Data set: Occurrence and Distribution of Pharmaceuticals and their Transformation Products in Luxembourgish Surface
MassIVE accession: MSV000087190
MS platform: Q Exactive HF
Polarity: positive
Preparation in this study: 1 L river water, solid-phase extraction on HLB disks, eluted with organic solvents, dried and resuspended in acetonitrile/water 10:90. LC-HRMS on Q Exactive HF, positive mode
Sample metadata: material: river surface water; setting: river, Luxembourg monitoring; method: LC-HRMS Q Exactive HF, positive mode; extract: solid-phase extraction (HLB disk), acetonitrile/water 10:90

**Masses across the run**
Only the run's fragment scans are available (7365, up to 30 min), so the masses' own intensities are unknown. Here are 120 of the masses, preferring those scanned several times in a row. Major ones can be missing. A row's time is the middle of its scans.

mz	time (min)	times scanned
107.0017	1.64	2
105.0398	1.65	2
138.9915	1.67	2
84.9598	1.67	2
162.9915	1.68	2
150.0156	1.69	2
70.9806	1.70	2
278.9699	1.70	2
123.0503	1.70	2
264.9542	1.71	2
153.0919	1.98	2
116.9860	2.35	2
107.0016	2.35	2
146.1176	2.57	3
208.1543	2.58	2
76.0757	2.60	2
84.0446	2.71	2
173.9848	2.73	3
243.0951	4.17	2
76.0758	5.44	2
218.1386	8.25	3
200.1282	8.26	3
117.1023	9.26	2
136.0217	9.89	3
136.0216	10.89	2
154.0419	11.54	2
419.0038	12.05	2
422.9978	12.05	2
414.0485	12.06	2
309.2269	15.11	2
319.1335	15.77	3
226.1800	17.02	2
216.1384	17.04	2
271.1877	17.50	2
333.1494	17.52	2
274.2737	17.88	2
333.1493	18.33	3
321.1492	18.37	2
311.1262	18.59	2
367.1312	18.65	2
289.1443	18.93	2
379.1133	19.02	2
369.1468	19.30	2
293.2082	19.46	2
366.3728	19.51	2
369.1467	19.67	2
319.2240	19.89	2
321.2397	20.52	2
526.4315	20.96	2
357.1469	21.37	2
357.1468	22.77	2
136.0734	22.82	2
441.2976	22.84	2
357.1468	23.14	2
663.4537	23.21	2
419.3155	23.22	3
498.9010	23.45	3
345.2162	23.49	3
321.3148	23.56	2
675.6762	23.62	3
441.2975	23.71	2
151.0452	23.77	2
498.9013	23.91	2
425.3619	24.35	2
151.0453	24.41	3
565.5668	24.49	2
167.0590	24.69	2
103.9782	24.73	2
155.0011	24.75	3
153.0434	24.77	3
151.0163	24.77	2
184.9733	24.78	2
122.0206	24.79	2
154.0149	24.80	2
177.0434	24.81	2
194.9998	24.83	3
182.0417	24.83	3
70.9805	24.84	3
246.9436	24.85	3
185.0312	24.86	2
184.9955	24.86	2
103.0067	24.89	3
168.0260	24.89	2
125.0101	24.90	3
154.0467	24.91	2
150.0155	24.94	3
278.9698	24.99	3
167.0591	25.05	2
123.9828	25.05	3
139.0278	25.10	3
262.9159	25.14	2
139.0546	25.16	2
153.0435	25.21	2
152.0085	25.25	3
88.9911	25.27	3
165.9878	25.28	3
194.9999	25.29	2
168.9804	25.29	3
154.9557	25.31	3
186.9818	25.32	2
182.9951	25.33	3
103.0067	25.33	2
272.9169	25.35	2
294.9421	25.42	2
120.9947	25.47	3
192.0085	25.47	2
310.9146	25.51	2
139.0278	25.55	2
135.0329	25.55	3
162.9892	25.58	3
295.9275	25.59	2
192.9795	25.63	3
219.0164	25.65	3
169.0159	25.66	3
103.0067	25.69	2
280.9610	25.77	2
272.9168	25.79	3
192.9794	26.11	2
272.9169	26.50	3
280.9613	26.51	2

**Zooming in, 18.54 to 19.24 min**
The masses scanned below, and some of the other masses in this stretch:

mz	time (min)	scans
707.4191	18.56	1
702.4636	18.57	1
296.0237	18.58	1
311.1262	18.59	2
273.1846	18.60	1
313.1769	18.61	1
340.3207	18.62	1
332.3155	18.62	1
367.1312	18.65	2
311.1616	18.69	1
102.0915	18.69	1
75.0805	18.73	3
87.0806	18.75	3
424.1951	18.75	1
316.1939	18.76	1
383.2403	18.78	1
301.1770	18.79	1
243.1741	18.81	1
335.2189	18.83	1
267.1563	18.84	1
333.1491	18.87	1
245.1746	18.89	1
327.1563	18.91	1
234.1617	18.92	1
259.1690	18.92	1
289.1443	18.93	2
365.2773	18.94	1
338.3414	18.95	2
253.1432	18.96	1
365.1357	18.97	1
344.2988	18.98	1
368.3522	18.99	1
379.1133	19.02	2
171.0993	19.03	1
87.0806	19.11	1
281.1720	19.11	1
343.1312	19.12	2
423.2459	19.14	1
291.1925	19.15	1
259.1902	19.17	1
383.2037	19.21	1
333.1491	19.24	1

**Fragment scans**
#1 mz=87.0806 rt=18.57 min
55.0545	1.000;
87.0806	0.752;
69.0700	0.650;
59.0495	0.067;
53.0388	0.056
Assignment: C5H11O+; most likely C5H10O as [M+H]+. No structure assigned. (p = 0.99). Likely class: Organooxygen compounds.
Possible structures for C5H10O [M+H]+ (probability): Pentanal, CCCCC=O 0.06 | 2-Pentanone, CCCC(C)=O 0.05 | Isovaleraldehyde, CC(C)CC=O 0.05 | none of these 0.84

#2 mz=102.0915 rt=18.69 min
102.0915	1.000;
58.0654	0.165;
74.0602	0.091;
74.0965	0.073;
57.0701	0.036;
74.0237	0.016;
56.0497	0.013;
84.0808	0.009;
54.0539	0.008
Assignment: Assigned product ions: 74.0965 C4H12N+, 74.0602 C3H8NO+, 58.0654 C3H8N+. Composition C5H12NO+; not identified further. (p = 1.00)

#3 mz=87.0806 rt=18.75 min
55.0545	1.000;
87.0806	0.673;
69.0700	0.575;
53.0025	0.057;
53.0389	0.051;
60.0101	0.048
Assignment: C5H11O+; most likely C5H10O as [M+H]+. No structure assigned. (p = 0.98). Likely class: Organooxygen compounds.
Possible structures for C5H10O [M+H]+ (probability): Pentanal, CCCCC=O 0.06 | 2-Pentanone, CCCC(C)=O 0.05 | Isovaleraldehyde, CC(C)CC=O 0.05 | none of these 0.84

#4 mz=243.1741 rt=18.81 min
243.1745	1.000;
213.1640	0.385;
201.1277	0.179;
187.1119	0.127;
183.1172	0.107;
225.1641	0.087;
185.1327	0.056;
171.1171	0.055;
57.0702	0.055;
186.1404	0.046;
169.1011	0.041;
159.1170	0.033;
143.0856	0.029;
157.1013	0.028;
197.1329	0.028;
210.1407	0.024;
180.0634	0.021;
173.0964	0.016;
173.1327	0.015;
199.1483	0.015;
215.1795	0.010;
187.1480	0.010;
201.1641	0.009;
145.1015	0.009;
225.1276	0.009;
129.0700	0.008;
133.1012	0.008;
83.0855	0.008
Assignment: Composition C17H23O+; not identified further. (p = 1.00)

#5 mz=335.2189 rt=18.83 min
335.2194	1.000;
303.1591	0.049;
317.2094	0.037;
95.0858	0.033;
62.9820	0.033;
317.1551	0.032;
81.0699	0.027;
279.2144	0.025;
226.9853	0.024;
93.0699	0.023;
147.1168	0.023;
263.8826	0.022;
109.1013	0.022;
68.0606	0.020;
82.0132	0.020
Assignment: Precursor loses H2O to 317.2094. Best ion formula, uncertain: C18H32NaO4+. Another ion of the same compound would help confirm this.

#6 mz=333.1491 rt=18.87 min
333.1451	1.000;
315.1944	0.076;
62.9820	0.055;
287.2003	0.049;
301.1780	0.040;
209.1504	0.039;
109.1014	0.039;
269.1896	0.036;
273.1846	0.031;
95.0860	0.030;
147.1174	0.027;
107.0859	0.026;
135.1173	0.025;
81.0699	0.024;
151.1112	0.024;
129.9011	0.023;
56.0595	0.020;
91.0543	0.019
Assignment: Small ions: 147.1174 C11H15+, 135.1173 C10H15+, 109.1014 C8H13+, 107.0859 C8H11+, 95.0860 C7H11+. No confident formula. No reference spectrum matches.

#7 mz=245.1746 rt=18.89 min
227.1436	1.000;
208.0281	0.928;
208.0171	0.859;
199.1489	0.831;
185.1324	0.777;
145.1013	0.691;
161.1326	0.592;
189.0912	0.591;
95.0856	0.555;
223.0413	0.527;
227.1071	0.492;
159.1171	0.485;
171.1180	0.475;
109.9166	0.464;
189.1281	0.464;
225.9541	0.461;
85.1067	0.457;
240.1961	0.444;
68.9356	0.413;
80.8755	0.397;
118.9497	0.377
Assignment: Best ion formula, uncertain: C13H25O4+. This scan alone may not settle the call.

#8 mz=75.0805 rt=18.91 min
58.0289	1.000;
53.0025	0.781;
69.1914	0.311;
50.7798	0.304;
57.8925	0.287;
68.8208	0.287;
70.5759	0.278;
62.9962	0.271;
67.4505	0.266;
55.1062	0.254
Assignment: Composition C4H11O+; not identified further. This scan alone may not settle the call.

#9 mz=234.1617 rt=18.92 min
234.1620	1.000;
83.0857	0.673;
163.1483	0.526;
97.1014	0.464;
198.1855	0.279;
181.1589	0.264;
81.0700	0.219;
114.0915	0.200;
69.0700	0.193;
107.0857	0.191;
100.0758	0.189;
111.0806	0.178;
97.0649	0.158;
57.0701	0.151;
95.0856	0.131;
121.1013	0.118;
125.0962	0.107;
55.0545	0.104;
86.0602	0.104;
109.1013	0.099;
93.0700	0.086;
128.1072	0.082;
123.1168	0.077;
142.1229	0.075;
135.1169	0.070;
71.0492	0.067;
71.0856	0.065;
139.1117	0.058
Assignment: Precursor loses HCl to 198.1855. Small ions: 163.1483 C12H19+, 114.0915 C6H12NO+, 97.1014 C7H13+, 83.0857 C6H11+, 81.0700 C6H9+. No confident formula. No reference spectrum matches.

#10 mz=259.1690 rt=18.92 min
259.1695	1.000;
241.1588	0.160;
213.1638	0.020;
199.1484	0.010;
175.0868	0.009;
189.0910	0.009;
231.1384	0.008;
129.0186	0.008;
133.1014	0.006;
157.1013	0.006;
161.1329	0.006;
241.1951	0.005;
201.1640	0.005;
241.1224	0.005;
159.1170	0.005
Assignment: Composition C17H23O2+; not identified further. (p = 0.99)

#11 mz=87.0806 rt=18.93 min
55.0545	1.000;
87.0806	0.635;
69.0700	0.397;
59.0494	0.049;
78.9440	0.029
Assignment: Fragments: 69.0700 C5H9+, 59.0494 C3H7O+, 55.0545 C4H7+. C5H11O+; most likely C5H10O as [M+H]+. No structure assigned. (p = 1.00). Likely class: Organooxygen compounds.
Possible structures for C5H10O [M+H]+ (probability): Pentanal, CCCCC=O 0.06 | 2-Pentanone, CCCC(C)=O 0.05 | Isovaleraldehyde, CC(C)CC=O 0.05 | none of these 0.84

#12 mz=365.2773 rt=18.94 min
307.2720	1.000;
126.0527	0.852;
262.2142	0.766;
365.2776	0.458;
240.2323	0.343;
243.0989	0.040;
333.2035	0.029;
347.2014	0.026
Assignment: [M+Na]+ of C19H38N2O3: Lauramidopropyl betaine, CCCCCCCCCCCC(=O)NCCC[N+](C)(C)CC(=O)[O-], or an isomer much like it. (p = 0.94) Likely class: Carboxylic acids and derivatives.

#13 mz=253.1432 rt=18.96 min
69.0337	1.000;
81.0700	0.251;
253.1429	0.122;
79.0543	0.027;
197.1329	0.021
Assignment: Fragments: 81.0700 C6H9+, 69.0337 C4H5O+. C14H21O4+; most likely C14H20O4 as [M+H]+. No structure assigned. (p = 0.73) Likely class: Carboxylic acids and derivatives.

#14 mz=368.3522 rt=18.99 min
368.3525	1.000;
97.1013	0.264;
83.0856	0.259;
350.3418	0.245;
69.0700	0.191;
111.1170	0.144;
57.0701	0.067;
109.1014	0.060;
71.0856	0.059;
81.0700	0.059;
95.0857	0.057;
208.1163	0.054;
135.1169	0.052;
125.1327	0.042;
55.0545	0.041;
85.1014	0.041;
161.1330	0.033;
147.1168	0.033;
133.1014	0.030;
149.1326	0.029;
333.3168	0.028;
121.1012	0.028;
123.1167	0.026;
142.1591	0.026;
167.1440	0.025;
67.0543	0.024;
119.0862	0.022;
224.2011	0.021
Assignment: Composition C23H46NO2+; not identified further. (p = 0.99) Likely class: Fatty Acyls.

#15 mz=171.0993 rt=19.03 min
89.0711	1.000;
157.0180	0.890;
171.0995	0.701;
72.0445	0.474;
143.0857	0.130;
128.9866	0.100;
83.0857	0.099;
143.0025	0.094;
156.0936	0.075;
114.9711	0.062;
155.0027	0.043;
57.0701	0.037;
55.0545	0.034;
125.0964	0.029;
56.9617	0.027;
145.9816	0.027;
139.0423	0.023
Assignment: No confident formula. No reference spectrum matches.

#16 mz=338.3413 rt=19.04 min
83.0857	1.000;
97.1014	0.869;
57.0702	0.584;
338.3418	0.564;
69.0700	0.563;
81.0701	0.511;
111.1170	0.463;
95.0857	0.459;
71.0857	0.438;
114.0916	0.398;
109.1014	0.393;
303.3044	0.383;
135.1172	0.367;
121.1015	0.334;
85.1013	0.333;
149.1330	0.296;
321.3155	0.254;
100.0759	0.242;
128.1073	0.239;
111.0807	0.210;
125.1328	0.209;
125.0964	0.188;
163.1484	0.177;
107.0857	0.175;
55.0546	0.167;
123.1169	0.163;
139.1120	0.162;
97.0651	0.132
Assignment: [M+H]+ of FA 22:1 amide, C22H43NO; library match, given at the level the spectrum supports. Class: fatty acid amide.

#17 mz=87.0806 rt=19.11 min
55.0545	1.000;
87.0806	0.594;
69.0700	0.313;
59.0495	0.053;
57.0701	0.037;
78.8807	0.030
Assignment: C5H11O+; most likely C5H10O as [M+H]+. No structure assigned. (p = 1.00). Likely class: Organooxygen compounds.
Possible structures for C5H10O [M+H]+ (probability): Pentanal, CCCCC=O 0.06 | 2-Pentanone, CCCC(C)=O 0.05 | Isovaleraldehyde, CC(C)CC=O 0.05 | none of these 0.84

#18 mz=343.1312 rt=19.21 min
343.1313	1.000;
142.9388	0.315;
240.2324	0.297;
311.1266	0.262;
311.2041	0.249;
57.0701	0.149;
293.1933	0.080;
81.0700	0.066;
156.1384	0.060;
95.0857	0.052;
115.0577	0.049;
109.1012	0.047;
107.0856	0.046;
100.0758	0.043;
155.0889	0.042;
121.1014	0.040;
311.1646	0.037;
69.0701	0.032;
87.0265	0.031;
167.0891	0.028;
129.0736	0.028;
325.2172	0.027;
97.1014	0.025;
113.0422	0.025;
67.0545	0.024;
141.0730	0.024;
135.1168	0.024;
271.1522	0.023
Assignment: Best ion formula, uncertain: C21H20NaO3+. Another ion of the same compound would help confirm this.

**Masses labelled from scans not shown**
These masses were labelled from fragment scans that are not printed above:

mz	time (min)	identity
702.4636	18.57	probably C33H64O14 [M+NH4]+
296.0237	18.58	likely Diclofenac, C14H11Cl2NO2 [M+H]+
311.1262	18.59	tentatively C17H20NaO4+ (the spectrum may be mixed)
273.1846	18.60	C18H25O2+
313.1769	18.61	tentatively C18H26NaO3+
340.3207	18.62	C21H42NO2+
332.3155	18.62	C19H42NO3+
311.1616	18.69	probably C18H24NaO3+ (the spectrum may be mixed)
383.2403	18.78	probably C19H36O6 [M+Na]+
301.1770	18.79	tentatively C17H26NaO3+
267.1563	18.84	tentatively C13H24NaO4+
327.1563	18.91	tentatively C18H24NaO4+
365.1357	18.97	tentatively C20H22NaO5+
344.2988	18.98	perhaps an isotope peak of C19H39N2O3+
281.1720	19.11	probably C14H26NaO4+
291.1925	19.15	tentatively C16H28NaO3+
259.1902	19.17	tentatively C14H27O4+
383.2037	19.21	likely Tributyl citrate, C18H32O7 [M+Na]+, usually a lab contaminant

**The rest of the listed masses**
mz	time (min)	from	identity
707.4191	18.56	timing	probably [M+Na]+ of the molecule that gives 702.4636 (C33H64O14)
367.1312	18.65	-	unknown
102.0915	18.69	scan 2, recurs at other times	C5H12NO+ (perhaps background, or a peak's tail)
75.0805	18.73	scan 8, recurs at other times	probably C4H11O+ (perhaps background, or a peak's tail)
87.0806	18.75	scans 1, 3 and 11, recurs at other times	probably C5H10O [M+H]+ (perhaps background, or a peak's tail)
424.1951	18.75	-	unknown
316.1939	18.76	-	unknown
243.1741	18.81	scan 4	C17H23O+
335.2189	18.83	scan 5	tentatively C18H32NaO4+
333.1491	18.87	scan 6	unknown
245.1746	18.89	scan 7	tentatively C13H25O4+
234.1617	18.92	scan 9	unknown
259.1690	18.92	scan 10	C17H23O2+
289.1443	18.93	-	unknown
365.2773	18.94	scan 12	Lauramidopropyl betaine or an isomer, C19H38N2O3 [M+Na]+, usually a lab contaminant
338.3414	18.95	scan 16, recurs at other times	putatively FA 22:1 amide, C22H43NO [M+H]+, usually a lab contaminant (perhaps background, or a peak's tail)
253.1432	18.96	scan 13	probably C14H20O4 [M+H]+
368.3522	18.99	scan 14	C23H46NO2+
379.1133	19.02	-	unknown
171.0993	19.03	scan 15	unknown
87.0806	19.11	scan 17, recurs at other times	probably C5H10O [M+H]+ (perhaps background, or a peak's tail)
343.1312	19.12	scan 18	tentatively C21H20NaO3+
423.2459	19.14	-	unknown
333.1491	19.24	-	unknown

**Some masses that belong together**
- At 18.57 min, 2 masses probably come from one molecule, C33H64O14: 702.4636 [M+NH4]+ and 707.4191 [M+Na]+.